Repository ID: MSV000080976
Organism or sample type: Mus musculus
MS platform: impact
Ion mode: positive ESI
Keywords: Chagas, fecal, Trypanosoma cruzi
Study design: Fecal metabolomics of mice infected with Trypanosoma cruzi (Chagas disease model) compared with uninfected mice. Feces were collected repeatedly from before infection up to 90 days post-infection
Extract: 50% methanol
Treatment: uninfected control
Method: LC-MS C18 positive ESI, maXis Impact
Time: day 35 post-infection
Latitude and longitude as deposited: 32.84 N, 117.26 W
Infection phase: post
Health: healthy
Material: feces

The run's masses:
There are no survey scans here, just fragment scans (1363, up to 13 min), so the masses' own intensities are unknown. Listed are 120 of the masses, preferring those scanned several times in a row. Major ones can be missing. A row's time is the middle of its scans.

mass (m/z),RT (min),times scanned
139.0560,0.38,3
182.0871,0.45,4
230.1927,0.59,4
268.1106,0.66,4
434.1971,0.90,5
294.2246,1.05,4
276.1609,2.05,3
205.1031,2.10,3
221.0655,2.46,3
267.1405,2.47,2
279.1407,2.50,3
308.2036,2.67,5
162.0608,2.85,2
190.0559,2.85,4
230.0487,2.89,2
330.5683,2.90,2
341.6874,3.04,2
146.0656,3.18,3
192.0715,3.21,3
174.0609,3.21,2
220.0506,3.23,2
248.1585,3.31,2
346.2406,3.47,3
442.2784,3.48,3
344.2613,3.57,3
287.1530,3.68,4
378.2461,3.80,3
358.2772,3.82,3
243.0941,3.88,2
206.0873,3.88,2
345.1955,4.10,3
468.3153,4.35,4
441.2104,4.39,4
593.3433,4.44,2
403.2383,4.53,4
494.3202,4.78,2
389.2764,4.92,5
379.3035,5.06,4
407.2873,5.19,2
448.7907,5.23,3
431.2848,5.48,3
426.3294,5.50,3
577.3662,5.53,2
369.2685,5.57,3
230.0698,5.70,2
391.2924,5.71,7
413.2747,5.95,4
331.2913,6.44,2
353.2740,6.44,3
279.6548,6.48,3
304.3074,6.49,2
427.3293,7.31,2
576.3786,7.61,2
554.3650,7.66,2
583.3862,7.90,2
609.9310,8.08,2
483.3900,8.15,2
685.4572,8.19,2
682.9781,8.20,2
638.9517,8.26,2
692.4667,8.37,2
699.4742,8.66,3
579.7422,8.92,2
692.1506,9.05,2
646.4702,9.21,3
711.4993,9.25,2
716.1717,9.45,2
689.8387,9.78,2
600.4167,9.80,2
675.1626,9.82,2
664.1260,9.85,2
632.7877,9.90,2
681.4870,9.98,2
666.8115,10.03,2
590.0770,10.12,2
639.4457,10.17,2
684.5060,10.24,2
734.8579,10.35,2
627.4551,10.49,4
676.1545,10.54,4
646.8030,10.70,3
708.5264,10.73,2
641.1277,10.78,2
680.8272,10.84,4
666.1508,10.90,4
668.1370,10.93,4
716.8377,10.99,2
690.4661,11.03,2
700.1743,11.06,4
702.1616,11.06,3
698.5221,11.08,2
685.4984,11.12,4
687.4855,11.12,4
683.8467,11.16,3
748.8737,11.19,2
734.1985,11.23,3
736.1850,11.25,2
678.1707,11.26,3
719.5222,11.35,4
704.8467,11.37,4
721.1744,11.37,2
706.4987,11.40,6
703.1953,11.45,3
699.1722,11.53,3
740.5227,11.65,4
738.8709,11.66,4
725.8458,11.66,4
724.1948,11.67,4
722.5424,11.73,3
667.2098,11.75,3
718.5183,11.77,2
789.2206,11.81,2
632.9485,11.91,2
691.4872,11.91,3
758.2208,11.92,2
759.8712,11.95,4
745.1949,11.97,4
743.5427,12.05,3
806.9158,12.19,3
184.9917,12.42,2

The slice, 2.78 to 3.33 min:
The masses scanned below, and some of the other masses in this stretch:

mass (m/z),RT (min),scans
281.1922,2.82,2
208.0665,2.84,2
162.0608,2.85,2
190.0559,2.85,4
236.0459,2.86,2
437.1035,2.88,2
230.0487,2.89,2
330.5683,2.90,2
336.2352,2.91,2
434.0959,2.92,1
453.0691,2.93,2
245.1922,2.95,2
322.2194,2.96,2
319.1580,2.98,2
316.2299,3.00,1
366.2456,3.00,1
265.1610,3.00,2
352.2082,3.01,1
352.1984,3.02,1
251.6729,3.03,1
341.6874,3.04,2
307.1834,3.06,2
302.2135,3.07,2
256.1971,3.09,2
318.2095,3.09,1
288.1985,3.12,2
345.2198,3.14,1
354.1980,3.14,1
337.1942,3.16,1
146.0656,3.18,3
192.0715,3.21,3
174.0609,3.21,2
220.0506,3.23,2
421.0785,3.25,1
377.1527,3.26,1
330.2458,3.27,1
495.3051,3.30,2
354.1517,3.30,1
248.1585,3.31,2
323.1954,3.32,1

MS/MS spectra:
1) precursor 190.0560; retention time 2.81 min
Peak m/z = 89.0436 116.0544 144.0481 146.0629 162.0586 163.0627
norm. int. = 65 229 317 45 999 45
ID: Likely formula C7H11NO3S ([M+H]+, ion C7H12NO3S+). A better scan would help confirm this.
Assigned peaks: 162.0586 = C6H12NO2S+ | 146.0629 = C6H12NOS+ | 144.0481 = C6H10NOS+ | 116.0544 = C5H10NS+ | 89.0436 = C4H9S+
Candidates for C7H11NO3S [M+H]+, with the chance of each: 0.13 CC(NC1CCSC1=O)C(=O)O | 0.87 something else

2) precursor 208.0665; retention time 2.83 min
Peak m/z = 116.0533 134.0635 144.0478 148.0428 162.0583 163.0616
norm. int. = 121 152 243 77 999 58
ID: Likely formula C7H13NO4S ([M+H]+, ion C7H14NO4S+). Likely class: Carboxylic acids and derivatives.
Assigned peaks: 162.0583 = C6H12NO2S+ | 148.0428 = C5H10NO2S+ | 144.0478 = C6H10NOS+ | 134.0635 = C5H12NOS+ | 116.0533 = C5H10NS+

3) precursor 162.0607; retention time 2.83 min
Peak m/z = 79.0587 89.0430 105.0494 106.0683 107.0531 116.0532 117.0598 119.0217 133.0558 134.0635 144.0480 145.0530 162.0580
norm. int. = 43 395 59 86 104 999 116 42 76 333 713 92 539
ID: Likely formula C6H11NO2S ([M+H]+, ion C6H12NO2S+).
Assigned peaks: 162.0580 = C6H12NO2S+ (precursor) | 144.0480 = C6H10NOS+ | 134.0635 = C5H12NOS+ | 116.0532 = C5H10NS+ | 107.0531 = C4H11OS+ | 106.0683 = C4H12NS+ | 89.0430 = C4H9S+

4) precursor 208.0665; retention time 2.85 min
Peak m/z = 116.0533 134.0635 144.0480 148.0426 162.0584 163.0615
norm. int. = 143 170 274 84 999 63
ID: Likely formula C7H13NO4S ([M+H]+, ion C7H14NO4S+). Likely class: Carboxylic acids and derivatives.
Assigned peaks: 162.0584 = C6H12NO2S+ | 148.0426 = C5H10NO2S+ | 144.0480 = C6H10NOS+ | 134.0635 = C5H12NOS+ | 116.0533 = C5H10NS+

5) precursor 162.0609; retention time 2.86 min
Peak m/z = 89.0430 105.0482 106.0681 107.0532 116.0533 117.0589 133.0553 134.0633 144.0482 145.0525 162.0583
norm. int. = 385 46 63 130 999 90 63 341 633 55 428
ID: Likely formula C6H11NO2S ([M+H]+, ion C6H12NO2S+).
Assigned peaks: 162.0583 = C6H12NO2S+ (precursor) | 144.0482 = C6H10NOS+ | 134.0633 = C5H12NOS+ | 116.0533 = C5H10NS+ | 107.0532 = C4H11OS+ | 106.0681 = C4H12NS+ | 89.0430 = C4H9S+

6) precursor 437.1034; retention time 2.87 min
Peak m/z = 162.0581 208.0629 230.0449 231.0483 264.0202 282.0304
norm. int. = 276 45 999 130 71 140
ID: Tentative formulas, best first: C19H21N2O8S+ 0.13.

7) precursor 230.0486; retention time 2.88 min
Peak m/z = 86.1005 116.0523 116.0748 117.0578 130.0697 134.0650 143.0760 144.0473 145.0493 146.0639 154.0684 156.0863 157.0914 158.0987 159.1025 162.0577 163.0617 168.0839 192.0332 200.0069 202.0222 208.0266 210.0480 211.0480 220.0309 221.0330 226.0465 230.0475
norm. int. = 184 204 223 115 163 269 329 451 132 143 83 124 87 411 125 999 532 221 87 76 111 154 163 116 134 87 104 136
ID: Elutes with scan 2, and the two masses fit one molecule, C7H13NO4S, as [M+H]+ there and [M+Na]+ here. That would make the ion C7H13NNaO4S+.

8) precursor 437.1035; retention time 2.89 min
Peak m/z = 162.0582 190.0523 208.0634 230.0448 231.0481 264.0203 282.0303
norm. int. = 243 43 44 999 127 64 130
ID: Tentative formulas, best first: C19H21N2O8S+ 0.13.

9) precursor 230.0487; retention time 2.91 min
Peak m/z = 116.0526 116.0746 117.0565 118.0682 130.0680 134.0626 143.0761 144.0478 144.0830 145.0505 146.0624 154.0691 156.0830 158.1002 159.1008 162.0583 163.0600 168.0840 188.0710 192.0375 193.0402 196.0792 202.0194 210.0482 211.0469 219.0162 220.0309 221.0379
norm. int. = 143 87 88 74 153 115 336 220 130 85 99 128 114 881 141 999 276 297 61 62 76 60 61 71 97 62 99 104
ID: Elutes with scan 2, and together they fit one molecule, C7H13NO4S, as [M+H]+ there and [M+Na]+ here. So this ion is probably C7H13NNaO4S+.

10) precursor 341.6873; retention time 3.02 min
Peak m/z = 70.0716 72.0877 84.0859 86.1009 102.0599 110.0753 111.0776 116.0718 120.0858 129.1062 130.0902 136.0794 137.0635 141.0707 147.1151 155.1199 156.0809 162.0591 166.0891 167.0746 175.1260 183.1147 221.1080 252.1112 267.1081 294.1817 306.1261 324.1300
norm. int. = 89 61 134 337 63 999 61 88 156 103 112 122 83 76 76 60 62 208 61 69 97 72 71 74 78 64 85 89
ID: No annotation.

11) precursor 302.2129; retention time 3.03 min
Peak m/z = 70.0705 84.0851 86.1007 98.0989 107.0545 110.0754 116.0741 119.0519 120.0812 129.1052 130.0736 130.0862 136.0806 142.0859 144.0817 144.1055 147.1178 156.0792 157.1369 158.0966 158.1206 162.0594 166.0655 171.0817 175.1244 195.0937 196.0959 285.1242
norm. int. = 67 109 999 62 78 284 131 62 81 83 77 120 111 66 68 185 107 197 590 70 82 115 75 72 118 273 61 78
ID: No confident match or formula.

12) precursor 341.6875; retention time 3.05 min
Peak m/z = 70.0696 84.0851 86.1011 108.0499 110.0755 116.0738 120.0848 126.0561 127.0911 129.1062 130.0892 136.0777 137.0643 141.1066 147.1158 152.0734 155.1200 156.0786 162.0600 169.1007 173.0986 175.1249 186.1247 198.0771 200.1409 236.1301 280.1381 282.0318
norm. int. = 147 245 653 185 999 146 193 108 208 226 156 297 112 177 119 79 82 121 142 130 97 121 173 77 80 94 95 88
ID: No annotation.

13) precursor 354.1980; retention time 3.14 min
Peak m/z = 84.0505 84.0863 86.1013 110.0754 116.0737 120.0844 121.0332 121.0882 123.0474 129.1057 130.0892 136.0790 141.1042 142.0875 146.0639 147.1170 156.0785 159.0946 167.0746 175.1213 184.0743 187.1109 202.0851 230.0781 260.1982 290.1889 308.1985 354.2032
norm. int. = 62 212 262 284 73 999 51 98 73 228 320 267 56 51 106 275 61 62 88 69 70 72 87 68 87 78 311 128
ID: Tentative composition C15H29N3NaO5+. Another ion of the same compound would help confirm this. Much of the strong signal is not assigned to this ion.

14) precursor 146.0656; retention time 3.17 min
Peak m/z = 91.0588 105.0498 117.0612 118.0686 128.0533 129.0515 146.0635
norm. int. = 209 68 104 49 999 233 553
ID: Likely formula C6H11NOS ([M+H]+, ion C6H12NOS+).
Assigned peaks: 146.0635 = C6H12NOS+ (precursor) | 128.0533 = C6H10NS+ | 118.0686 = C5H12NS+ | 91.0588 = C4H11S+

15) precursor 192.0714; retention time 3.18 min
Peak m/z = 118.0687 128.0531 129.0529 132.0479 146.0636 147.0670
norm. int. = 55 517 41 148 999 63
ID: Tentative composition C7H14NO3S+. A better scan would help confirm this.
Assigned peaks: 146.0636 = C6H12NOS+ | 132.0479 = C5H10NOS+ | 128.0531 = C6H10NS+ | 118.0687 = C5H12NS+
Candidates for C7H13NO3S [M+H]+, with the chance of each: 0.33 N-acetyl-dl-methionine, CSCCC(NC(C)=O)C(=O)O | 0.03 CC(=O)CNC(CCS)C(=O)O | 0.64 something else

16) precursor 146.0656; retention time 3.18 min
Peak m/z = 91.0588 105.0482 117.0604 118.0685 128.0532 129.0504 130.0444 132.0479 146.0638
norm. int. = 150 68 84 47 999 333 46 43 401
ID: Likely formula C6H11NOS ([M+H]+, ion C6H12NOS+). A better scan would help confirm this.
Assigned peaks: 146.0638 = C6H12NOS+ (precursor) | 132.0479 = C5H10NOS+ | 128.0532 = C6H10NS+ | 118.0685 = C5H12NS+ | 91.0588 = C4H11S+

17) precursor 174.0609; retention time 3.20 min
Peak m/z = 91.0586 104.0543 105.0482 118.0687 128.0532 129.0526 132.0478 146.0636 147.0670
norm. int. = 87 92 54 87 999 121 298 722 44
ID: Tentative composition C7H12NO2S+.
Assigned peaks: 146.0636 = C6H12NOS+ | 132.0478 = C5H10NOS+ | 128.0532 = C6H10NS+ | 118.0687 = C5H12NS+ | 104.0543 = C4H10NS+ | 91.0586 = C4H11S+
Candidates for C7H13NO3S [M+H-H2O]+, with the chance of each: 0.21 N-acetyl-dl-methionine, CSCCC(NC(C)=O)C(=O)O | 0.79 something else

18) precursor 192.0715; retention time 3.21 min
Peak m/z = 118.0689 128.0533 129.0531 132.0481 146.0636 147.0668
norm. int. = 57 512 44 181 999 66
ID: Tentative composition C7H14NO3S+. A better scan would help confirm this.
Assigned peaks: 146.0636 = C6H12NOS+ | 132.0481 = C5H10NOS+ | 128.0533 = C6H10NS+ | 118.0689 = C5H12NS+
Candidates for C7H13NO3S [M+H]+, with the chance of each: 0.33 N-acetyl-dl-methionine, CSCCC(NC(C)=O)C(=O)O | 0.03 CC(=O)CNC(CCS)C(=O)O | 0.64 something else

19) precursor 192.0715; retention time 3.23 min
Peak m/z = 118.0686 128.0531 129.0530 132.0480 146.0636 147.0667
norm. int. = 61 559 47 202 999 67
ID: Likely formula C7H13NO3S ([M+H]+, ion C7H14NO3S+). A better scan would help confirm this.
Assigned peaks: 146.0636 = C6H12NOS+ | 132.0480 = C5H10NOS+ | 128.0531 = C6H10NS+ | 118.0686 = C5H12NS+
Candidates for C7H13NO3S [M+H]+, with the chance of each: 0.37 N-acetyl-dl-methionine, CSCCC(NC(C)=O)C(=O)O | 0.03 CC(=O)CNC(CCS)C(=O)O | 0.60 something else

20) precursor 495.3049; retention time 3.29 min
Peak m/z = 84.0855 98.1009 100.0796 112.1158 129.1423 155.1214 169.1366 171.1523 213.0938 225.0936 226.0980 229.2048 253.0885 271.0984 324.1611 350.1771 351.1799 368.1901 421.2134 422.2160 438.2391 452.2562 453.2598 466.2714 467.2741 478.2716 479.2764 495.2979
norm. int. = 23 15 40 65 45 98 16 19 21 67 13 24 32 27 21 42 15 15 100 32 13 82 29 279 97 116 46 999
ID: Likely formula C28H38N4O4 ([M+H]+, ion C28H39N4O4+). Likely class: Macrolactams.
Assigned peaks: 495.2979 = C28H39N4O4+ (precursor) | 478.2716 = C28H36N3O4+ | 466.2714 = C27H36N3O4+ | 452.2562 = C26H34N3O4+ | 438.2391 = C25H32N3O4+ | 421.2134 = C25H29N2O4+ | 368.1901 = C22H26NO4+ | 350.1771 = C22H24NO3+ | 324.1611 = C20H22NO3+ | 253.0885 = C16H13O3+ | 229.2048 = C11H25N4O+ | 225.0936 = C15H13O2+ | 213.0938 = C14H13O2+
Candidates for C28H38N4O4 [M+H]+, with the chance of each: 0.17 O=C1CC2NCCCNCCCCN(CCCN1)C(=O)CCc1ccc(O)c(c1)Oc1ccc2cc1 (in silico) | 0.83 something else

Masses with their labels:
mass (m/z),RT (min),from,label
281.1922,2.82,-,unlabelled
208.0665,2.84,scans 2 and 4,probably C7H13NO4S [M+H]+
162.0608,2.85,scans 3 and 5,probably C6H11NO2S [M+H]+
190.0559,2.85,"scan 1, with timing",probably [M+H-H2O]+ of the molecule that gives 208.0665 (C7H13NO4S)
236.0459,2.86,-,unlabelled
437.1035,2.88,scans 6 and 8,unlabelled
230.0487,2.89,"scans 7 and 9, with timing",probably [M+Na]+ of the molecule that gives 208.0665 (C7H13NO4S)
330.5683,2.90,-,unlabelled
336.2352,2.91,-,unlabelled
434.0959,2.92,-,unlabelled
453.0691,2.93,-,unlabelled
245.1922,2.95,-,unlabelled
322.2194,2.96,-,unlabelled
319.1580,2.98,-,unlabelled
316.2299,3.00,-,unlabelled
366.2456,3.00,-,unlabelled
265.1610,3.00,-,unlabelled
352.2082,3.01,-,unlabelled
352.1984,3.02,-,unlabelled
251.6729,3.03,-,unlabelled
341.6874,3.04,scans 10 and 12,unlabelled
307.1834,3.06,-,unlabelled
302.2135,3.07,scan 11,unlabelled
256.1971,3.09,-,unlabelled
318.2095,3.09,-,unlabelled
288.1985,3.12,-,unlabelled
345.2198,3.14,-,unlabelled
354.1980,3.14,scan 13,tentatively C15H29N3NaO5+ (the spectrum may be mixed)
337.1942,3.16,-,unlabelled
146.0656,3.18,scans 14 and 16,probably C6H11NOS [M+H]+
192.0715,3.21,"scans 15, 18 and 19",probably C7H13NO3S [M+H]+
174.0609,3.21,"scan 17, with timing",probably [M+H-H2O]+ of the molecule that gives 192.0715 (C7H13NO3S)
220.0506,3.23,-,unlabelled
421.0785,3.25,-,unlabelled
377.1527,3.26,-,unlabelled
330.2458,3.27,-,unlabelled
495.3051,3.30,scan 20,probably C28H38N4O4 [M+H]+
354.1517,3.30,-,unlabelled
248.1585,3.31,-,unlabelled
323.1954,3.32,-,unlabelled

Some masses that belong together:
- At 2.84 min, 3 masses probably come from one molecule, C7H13NO4S: 208.0665 [M+H]+, 230.0487 [M+Na]+ and 190.0559 [M+H-H2O]+.
- At 3.21 min, 2 masses probably come from one molecule, C7H13NO3S: 192.0715 [M+H]+ and 174.0609 [M+H-H2O]+.